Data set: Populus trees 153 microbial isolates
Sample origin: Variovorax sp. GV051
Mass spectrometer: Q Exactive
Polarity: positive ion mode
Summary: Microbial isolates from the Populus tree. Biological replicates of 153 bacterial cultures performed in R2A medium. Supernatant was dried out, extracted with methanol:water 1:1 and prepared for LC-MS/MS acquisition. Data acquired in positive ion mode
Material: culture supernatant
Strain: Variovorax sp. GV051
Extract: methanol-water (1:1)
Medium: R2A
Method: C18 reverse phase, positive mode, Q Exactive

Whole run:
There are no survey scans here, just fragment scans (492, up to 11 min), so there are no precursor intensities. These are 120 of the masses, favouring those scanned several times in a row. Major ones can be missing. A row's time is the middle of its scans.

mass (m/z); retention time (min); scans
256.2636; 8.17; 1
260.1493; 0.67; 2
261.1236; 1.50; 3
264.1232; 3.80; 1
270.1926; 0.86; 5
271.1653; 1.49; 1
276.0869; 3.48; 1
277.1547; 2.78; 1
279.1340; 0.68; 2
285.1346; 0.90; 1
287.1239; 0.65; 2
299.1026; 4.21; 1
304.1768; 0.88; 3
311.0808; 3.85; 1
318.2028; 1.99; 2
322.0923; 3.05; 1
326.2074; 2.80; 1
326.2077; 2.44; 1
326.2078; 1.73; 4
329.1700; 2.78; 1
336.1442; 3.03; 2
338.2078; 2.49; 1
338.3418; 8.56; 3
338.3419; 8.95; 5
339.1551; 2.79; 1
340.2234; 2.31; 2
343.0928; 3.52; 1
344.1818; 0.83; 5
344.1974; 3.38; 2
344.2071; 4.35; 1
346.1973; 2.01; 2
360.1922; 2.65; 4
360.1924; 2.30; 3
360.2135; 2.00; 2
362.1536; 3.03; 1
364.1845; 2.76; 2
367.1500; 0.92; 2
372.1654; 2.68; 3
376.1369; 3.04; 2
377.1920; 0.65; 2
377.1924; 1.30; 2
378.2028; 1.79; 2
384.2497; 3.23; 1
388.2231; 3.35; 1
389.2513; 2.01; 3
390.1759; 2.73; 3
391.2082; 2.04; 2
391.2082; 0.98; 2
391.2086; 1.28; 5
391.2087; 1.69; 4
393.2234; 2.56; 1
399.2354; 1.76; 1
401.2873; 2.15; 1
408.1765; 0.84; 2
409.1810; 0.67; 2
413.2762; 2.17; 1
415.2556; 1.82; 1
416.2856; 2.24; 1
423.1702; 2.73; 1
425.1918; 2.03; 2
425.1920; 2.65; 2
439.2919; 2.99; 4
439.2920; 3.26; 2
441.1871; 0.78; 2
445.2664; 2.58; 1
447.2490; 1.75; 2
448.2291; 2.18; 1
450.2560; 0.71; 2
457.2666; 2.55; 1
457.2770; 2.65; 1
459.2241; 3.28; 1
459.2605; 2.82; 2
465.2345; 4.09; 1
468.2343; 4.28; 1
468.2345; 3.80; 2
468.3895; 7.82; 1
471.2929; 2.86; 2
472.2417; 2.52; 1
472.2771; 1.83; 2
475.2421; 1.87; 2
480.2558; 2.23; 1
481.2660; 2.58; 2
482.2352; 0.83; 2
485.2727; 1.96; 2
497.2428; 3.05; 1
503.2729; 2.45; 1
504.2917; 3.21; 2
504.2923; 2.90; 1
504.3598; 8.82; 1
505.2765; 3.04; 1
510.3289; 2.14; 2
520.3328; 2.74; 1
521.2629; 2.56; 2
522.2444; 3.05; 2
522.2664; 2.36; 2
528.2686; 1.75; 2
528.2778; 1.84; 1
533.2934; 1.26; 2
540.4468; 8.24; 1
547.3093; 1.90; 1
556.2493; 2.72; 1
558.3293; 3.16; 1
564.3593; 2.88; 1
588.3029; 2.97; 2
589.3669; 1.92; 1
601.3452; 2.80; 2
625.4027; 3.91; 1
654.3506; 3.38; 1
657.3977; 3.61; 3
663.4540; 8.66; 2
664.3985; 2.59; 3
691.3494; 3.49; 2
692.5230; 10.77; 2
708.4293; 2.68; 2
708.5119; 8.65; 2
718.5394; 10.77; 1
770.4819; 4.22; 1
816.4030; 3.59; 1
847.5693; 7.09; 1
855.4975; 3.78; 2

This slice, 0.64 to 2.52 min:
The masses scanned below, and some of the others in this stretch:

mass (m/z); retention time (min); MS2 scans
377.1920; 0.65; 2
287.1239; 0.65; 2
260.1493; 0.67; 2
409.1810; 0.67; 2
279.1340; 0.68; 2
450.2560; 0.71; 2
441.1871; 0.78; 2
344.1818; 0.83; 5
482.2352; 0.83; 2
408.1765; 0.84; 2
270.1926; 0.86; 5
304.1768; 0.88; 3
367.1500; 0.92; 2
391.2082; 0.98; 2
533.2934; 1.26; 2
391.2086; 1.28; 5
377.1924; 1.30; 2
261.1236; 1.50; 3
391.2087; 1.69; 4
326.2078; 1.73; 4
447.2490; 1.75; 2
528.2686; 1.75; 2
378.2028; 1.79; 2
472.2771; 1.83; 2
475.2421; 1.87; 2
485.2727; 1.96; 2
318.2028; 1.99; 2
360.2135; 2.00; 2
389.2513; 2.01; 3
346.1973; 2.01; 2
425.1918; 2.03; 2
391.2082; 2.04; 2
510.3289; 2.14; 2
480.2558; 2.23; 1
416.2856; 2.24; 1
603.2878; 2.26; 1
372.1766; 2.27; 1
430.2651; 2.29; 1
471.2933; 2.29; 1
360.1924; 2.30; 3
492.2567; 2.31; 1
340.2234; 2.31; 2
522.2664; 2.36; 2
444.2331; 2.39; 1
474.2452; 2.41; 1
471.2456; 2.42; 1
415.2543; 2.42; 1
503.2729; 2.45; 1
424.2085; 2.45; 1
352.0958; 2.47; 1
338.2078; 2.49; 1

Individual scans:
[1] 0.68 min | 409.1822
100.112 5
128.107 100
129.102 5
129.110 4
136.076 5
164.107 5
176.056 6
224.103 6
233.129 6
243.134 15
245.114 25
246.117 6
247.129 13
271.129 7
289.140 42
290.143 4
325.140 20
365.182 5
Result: Ion C16H29N2O10+, likely [M+H]+ of C16H28N2O10; structure open. This scan alone may not settle the call.
Peak formulas, by exact mass: 100.112 C6H14N+; 128.107 C7H14NO+; 136.076 C8H10NO+; 164.107 C10H14NO+; 176.056 C6H10NO5+; 233.129 C13H17N2O2+; 243.134 C11H19N2O4+; 245.114 C10H17N2O5+; 247.129 C10H19N2O5+; 271.129 C12H19N2O5+; 289.140 C12H21N2O6+; 325.140 C15H21N2O6+

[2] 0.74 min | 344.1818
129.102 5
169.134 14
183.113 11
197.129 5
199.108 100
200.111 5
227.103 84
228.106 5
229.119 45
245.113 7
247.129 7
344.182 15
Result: Tentatively Pro-Glu-Val, CC(C)C(NC(=O)C(CCC(=O)O)NC(=O)C1CCCN1)C(=O)O or a related isomer (C15H25N3O6, [M+H]+). Class: Carboxylic acids and derivatives.
Peak formulas, by exact mass: 169.134 C9H17N2O+; 183.113 C9H15N2O2+; 197.129 C10H17N2O2+; 199.108 C9H15N2O3+; 227.103 C10H15N2O4+; 229.119 C10H17N2O4+; 245.113 C10H17N2O5+ (C5H9NO lost); 247.129 C10H19N2O5+ (C5H7NO lost); 344.182 precursor

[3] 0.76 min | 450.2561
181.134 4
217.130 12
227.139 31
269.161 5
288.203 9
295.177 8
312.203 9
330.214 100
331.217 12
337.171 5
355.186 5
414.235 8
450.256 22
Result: Formula: undetermined. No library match.

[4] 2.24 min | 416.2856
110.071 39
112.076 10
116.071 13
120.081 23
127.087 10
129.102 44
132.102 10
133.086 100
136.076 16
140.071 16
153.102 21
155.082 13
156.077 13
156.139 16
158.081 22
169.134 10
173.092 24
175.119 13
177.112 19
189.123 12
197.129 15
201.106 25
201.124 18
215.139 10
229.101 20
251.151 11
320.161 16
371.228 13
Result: Tentative composition C18H42NO9+. This scan alone may not settle the call.

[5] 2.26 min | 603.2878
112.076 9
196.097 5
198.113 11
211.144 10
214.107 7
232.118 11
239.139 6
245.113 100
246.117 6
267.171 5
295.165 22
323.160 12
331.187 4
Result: Tentative composition C26H43N4O12+.
Peak formulas, by exact mass: 112.076 C6H10NO+; 196.097 C10H14NO3+; 198.113 C10H16NO3+; 211.144 C11H19N2O2+; 214.107 C10H16NO4+; 232.118 C10H18NO5+; 239.139 C12H19N2O3+; 245.113 C10H17N2O5+; 267.171 C14H23N2O3+; 295.165 C15H23N2O4+; 323.160 C16H23N2O5+; 331.187 C15H27N2O6+

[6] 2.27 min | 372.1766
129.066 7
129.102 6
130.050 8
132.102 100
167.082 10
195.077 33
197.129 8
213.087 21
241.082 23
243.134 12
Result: Ion C16H26N3O7+, likely [M+H]+ of C16H25N3O7; structure open.
Possible structures (probability): Glu-Glu-Ile, CCC(C)C(NC(=O)C(CCC(=O)O)NC(=O)C(N)CCC(=O)O)C(=O)O as [M+H-H2O]+, p=0.05; Glu-Glu-Leu, CC(C)CC(NC(=O)C(CCC(=O)O)NC(=O)C(N)CCC(=O)O)C(=O)O as [M+H-H2O]+, p=0.04; CCC(C)C(NC(=O)C(CCC(=O)O)NC(=O)C1CCC(=O)N1)C(=O)O as [M+H]+ (in silico), p=0.04; something else, p=0.87
Peak formulas, by exact mass: 129.066 C5H9N2O2+; 130.050 C5H8NO3+; 132.102 C6H14NO2+; 167.082 C8H11N2O2+; 195.077 C9H11N2O3+; 197.129 C10H17N2O2+; 213.087 C9H13N2O4+; 241.082 C10H13N2O5+; 243.134 C11H19N2O4+

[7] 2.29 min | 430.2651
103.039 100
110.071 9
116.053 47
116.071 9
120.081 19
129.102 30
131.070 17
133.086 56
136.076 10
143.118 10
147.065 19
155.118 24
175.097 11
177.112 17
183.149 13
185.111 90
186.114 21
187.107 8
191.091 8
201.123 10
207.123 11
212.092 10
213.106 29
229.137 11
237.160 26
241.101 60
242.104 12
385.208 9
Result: Ion C18H40NO10+, likely [M+NH4]+ of C18H36O10; structure open.

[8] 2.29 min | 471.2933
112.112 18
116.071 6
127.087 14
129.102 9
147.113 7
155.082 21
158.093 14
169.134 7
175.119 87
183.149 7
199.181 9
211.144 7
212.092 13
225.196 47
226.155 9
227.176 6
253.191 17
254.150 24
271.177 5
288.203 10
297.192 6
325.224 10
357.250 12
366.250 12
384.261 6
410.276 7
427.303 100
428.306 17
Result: Tentative composition C20H43N2O10+. Another ion of the same compound would help confirm this.
Peak formulas, by exact mass: 112.112 C7H14N+; 116.071 C5H10NO2+; 127.087 C6H11N2O+; 147.113 C6H15N2O2+; 155.082 C7H11N2O2+; 169.134 C9H17N2O+; 183.149 C10H19N2O+; 199.181 C11H23N2O+; 211.144 C11H19N2O2+; 212.092 C10H14NO4+; 225.196 C13H25N2O+; 227.176 C12H23N2O2+; 253.191 C14H25N2O2+; 297.192 C13H29O7+; 325.224 C15H33O7+; 366.250 C17H36NO7+; 384.261 C17H38NO8+ (C3H5NO2 lost); 410.276 C19H40NO8+ (CH3NO2 lost); 427.303 C19H43N2O8+ (CO2 lost)

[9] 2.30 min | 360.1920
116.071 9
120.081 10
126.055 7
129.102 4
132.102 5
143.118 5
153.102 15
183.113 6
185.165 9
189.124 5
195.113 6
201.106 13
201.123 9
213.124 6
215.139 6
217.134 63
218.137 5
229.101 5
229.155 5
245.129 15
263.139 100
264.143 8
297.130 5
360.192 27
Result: Tentatively Pro-Pro-Phe, O=C(O)C(Cc1ccccc1)NC(=O)C1CCCN1C(=O)C1CCCN1 or a related isomer (C19H25N3O4, [M+H]+).
Peak formulas, by exact mass: 116.071 C5H10NO2+; 126.055 C6H8NO2+; 132.102 C6H14NO2+; 143.118 C7H15N2O+; 153.102 C8H13N2O+; 183.113 C9H15N2O2+; 185.165 C10H21N2O+; 189.124 C8H17N2O3+; 195.113 C10H15N2O2+; 201.123 C9H17N2O3+; 213.124 C10H17N2O3+; 215.139 C10H19N2O3+; 217.134 C13H17N2O+; 229.101 C18H13+; 229.155 C11H21N2O3+; 245.129 C14H17N2O2+; 263.139 C14H19N2O3+ (C5H7NO lost); 360.192 precursor

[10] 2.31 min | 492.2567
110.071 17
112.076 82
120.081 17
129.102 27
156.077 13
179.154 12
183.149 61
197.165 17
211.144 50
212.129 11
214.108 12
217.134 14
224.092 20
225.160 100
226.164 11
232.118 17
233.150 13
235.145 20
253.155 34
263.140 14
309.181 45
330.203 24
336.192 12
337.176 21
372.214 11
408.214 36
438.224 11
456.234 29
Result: Mass differences fit 2 H2O to 456.234, C6H10O5 to 330.203. Small ions: 156.077 C6H10N3O2+, 112.076 C6H10NO+, 110.071 C5H8N3+. Often a marker: 110.071 (histidine immonium); isomers are possible. Formula: undetermined. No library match.

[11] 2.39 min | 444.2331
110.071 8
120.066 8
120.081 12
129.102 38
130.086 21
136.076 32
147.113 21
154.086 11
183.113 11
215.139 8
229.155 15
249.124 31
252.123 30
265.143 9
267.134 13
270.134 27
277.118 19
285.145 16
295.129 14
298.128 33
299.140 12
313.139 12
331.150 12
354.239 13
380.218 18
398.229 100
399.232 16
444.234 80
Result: Ion C20H34N3O8+, likely [M+H]+ of C20H33N3O8; structure open. Class: Carboxylic acids and derivatives.
Peak formulas, by exact mass: 110.071 C5H8N3+; 130.086 C6H12NO2+; 136.076 C8H10NO+; 147.113 C6H15N2O2+; 154.086 C8H12NO2+; 183.113 C9H15N2O2+; 215.139 C10H19N2O3+; 229.155 C11H21N2O3+; 249.124 C13H17N2O3+; 252.123 C13H18NO4+; 265.143 C15H21O4+; 267.134 C13H19N2O4+; 270.134 C13H20NO5+; 285.145 C13H21N2O5+; 295.129 C14H19N2O5+; 298.128 C14H20NO6+; 299.140 C17H19N2O3+; 313.139 C14H21N2O6+; 331.150 C14H23N2O7+; 354.239 C18H32N3O4+ (C2H2O4 lost); 380.218 C19H30N3O5+ (CH2O2 + H2O lost); 398.229 C19H32N3O6+ (CH2O2 lost); 444.234 precursor

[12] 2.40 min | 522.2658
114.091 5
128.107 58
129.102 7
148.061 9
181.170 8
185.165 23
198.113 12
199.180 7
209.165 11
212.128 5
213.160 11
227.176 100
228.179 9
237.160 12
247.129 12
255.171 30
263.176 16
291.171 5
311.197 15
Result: Small ions: 148.061 C5H10NO4+, 128.107 C7H14NO+, 114.091 C6H12NO+. Candidate ion formulas, none certain: C22H40N3O11+ 0.27. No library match.

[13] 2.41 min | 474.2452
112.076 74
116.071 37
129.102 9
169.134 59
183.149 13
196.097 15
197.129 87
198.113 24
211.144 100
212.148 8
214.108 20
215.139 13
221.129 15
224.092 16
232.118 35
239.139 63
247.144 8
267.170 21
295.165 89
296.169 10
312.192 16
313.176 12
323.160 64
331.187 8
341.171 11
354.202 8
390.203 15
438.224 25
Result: Ion C21H36N3O9+, likely [M+H]+ of C21H35N3O9; structure open.
Peak formulas, by exact mass: 112.076 C6H10NO+; 116.071 C5H10NO2+; 169.134 C9H17N2O+; 183.149 C10H19N2O+; 196.097 C10H14NO3+; 197.129 C10H17N2O2+; 198.113 C10H16NO3+; 211.144 C11H19N2O2+; 214.108 C10H16NO4+; 215.139 C10H19N2O3+; 221.129 C12H17N2O2+; 224.092 C11H14NO4+; 232.118 C10H18NO5+; 239.139 C12H19N2O3+; 247.144 C14H19N2O2+; 267.170 C14H23N2O3+; 295.165 C15H23N2O4+; 312.192 C15H26N3O4+; 313.176 C15H25N2O5+; 323.160 C16H23N2O5+; 331.187 C15H27N2O6+; 341.171 C16H25N2O6+; 354.202 C17H28N3O5+; 390.203 C20H28N3O5+; 438.224 C21H32N3O7+ (2 H2O lost)

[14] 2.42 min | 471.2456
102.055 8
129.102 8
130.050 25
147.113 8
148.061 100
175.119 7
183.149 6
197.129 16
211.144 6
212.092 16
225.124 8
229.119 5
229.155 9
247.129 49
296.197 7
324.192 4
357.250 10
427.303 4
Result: Ion C21H35N4O8+, likely [M+H]+ of C21H34N4O8; structure open.
Peak formulas, by exact mass: 102.055 C4H8NO2+; 130.050 C5H8NO3+; 147.113 C6H15N2O2+; 148.061 C5H10NO4+; 175.119 C6H15N4O2+; 183.149 C10H19N2O+; 197.129 C10H17N2O2+; 211.144 C11H19N2O2+; 212.092 C10H14NO4+; 225.124 C11H17N2O3+; 229.119 C10H17N2O4+; 229.155 C11H21N2O3+; 247.129 C10H19N2O5+; 296.197 C15H26N3O3+; 324.192 C16H26N3O4+; 357.250 C17H33N4O4+

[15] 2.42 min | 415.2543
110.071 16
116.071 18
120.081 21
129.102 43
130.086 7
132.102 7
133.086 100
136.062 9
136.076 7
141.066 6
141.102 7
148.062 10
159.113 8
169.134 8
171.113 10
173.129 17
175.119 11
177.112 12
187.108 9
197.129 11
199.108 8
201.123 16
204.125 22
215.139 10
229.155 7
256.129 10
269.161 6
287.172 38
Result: Ion C19H35N4O6+, likely [M+H]+ of C19H34N4O6; structure open. This scan alone may not settle the call.
Peak formulas, by exact mass: 110.071 C5H8N3+; 116.071 C5H10NO2+; 130.086 C6H12NO2+; 132.102 C6H14NO2+; 133.086 C6H13O3+; 136.076 C8H10NO+; 141.066 C6H9N2O2+; 141.102 C7H13N2O+; 148.062 C5H10NO4+; 159.113 C7H15N2O2+; 169.134 C9H17N2O+; 171.113 C8H15N2O2+; 173.129 C8H17N2O2+; 175.119 C6H15N4O2+; 177.112 C8H17O4+; 187.108 C8H15N2O3+; 197.129 C10H17N2O2+; 199.108 C9H15N2O3+; 201.123 C9H17N2O3+; 215.139 C10H19N2O3+; 229.155 C11H21N2O3+; 256.129 C11H18N3O4+; 269.161 C12H21N4O3+; 287.172 C12H23N4O4+

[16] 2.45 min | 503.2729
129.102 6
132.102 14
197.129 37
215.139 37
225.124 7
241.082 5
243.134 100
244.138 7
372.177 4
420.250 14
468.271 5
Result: Tentatively CC(C)CC(N)C(=O)NC(CCC(=O)O)C(=O)NC(CCC(=O)O)C(=O)NC(CC(C)C)C(=O)O or a related isomer (C22H38N4O9, [M+H]+). Class: Polypeptides.
Possible structures for C22H38N4O9 [M+H]+ (probability): CC(C)CC(N)C(=O)NC(CCC(=O)O)C(=O)NC(CCC(=O)O)C(=O)NC(CC(C)C)C(=O)O, p=0.15; something else, p=0.85
Peak formulas, by exact mass: 132.102 C6H14NO2+; 197.129 C10H17N2O2+; 215.139 C10H19N2O3+; 225.124 C11H17N2O3+; 241.082 C10H13N2O5+; 243.134 C11H19N2O4+; 372.177 C16H26N3O7+

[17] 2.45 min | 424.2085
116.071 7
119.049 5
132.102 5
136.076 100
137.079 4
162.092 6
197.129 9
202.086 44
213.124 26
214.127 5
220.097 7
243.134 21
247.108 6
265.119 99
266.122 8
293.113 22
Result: Tentatively Tyr-Leu-Glu, CC(C)CC(NC(=O)C(N)Cc1ccc(O)cc1)C(=O)NC(CCC(=O)O)C(=O)O or a related isomer (C20H29N3O7, [M+H]+).
Peak formulas, by exact mass: 116.071 C5H10NO2+; 119.049 C8H7O+; 132.102 C6H14NO2+; 136.076 C8H10NO+; 162.092 C10H12NO+; 197.129 C10H17N2O2+; 202.086 C12H12NO2+; 213.124 C10H17N2O3+; 220.097 C12H14NO3+; 243.134 C11H19N2O4+; 247.108 C13H15N2O3+; 265.119 C13H17N2O4+; 293.113 C14H17N2O5+

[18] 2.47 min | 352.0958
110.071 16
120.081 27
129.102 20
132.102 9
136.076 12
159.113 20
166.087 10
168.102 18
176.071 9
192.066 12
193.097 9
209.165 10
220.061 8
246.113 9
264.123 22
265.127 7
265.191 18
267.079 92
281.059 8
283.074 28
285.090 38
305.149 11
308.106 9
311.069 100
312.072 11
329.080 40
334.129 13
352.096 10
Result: Small ions: 136.076 C8H10NO+, 132.102 C6H14NO2+, 110.071 C5H8N3+. Often a marker: 110.071 (histidine immonium); isomers are possible. Formula: undetermined. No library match.

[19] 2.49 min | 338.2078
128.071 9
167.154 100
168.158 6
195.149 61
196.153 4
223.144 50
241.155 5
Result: Ion C17H28N3O4+, likely [M+H]+ of C17H27N3O4; structure open.
Peak formulas, by exact mass: 128.071 C6H10NO2+; 167.154 C10H19N2+; 195.149 C11H19N2O+; 223.144 C12H19N2O2+; 241.155 C12H21N2O3+ (C5H7NO lost)

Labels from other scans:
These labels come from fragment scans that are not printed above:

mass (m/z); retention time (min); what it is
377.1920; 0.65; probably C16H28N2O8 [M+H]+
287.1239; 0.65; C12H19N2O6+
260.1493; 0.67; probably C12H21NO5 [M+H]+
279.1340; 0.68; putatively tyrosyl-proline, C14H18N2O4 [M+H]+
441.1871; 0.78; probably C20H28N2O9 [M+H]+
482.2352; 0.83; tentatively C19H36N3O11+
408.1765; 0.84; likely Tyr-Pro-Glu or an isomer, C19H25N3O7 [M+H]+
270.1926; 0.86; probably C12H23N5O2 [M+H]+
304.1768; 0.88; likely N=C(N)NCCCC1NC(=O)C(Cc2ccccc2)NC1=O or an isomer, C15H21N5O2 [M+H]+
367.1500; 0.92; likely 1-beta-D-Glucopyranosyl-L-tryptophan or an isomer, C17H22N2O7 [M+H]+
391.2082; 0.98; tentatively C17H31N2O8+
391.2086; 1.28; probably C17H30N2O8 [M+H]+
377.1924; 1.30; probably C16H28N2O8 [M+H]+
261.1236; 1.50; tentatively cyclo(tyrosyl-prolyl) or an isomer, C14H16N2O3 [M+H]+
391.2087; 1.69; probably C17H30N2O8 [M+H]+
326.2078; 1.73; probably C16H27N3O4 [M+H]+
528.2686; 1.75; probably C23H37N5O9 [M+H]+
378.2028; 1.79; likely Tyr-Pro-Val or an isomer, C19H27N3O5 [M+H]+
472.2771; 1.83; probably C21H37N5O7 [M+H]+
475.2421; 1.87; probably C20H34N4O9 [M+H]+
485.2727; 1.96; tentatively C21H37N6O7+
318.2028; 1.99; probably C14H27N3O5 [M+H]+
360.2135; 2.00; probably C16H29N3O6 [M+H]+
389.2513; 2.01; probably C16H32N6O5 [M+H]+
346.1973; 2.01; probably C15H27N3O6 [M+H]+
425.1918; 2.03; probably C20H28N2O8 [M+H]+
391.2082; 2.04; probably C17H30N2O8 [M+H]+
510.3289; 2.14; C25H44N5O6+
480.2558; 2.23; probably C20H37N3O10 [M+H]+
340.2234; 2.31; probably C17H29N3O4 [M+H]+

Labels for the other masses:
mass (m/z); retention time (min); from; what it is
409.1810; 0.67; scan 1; probably C16H28N2O10 [M+H]+
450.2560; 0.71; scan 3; unlabelled
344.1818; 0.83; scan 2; tentatively Pro-Glu-Val or an isomer, C15H25N3O6 [M+H]+
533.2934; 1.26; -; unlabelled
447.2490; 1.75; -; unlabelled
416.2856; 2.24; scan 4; tentatively C18H42NO9+
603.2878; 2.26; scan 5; tentatively C26H43N4O12+
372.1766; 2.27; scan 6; probably C16H25N3O7 [M+H]+
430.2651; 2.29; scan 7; probably C18H36O10 [M+NH4]+
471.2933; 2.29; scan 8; tentatively C20H43N2O10+
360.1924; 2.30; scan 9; tentatively Pro-Pro-Phe or an isomer, C19H25N3O4 [M+H]+
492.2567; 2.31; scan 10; unlabelled
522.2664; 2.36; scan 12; unlabelled
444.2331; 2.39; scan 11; probably C20H33N3O8 [M+H]+
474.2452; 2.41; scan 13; probably C21H35N3O9 [M+H]+
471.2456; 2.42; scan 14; probably C21H34N4O8 [M+H]+
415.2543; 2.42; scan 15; probably C19H34N4O6 [M+H]+
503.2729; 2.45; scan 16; tentatively CC(C)CC(N)C(=O)NC(CCC(=O)O)C(=O)NC(CCC(=O)O)C(=O)NC(CC(C)C)C(=O)O or an isomer, C22H38N4O9 [M+H]+
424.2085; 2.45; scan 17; tentatively Tyr-Leu-Glu or an isomer, C20H29N3O7 [M+H]+
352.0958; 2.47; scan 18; unlabelled
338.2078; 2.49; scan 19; probably C17H27N3O4 [M+H]+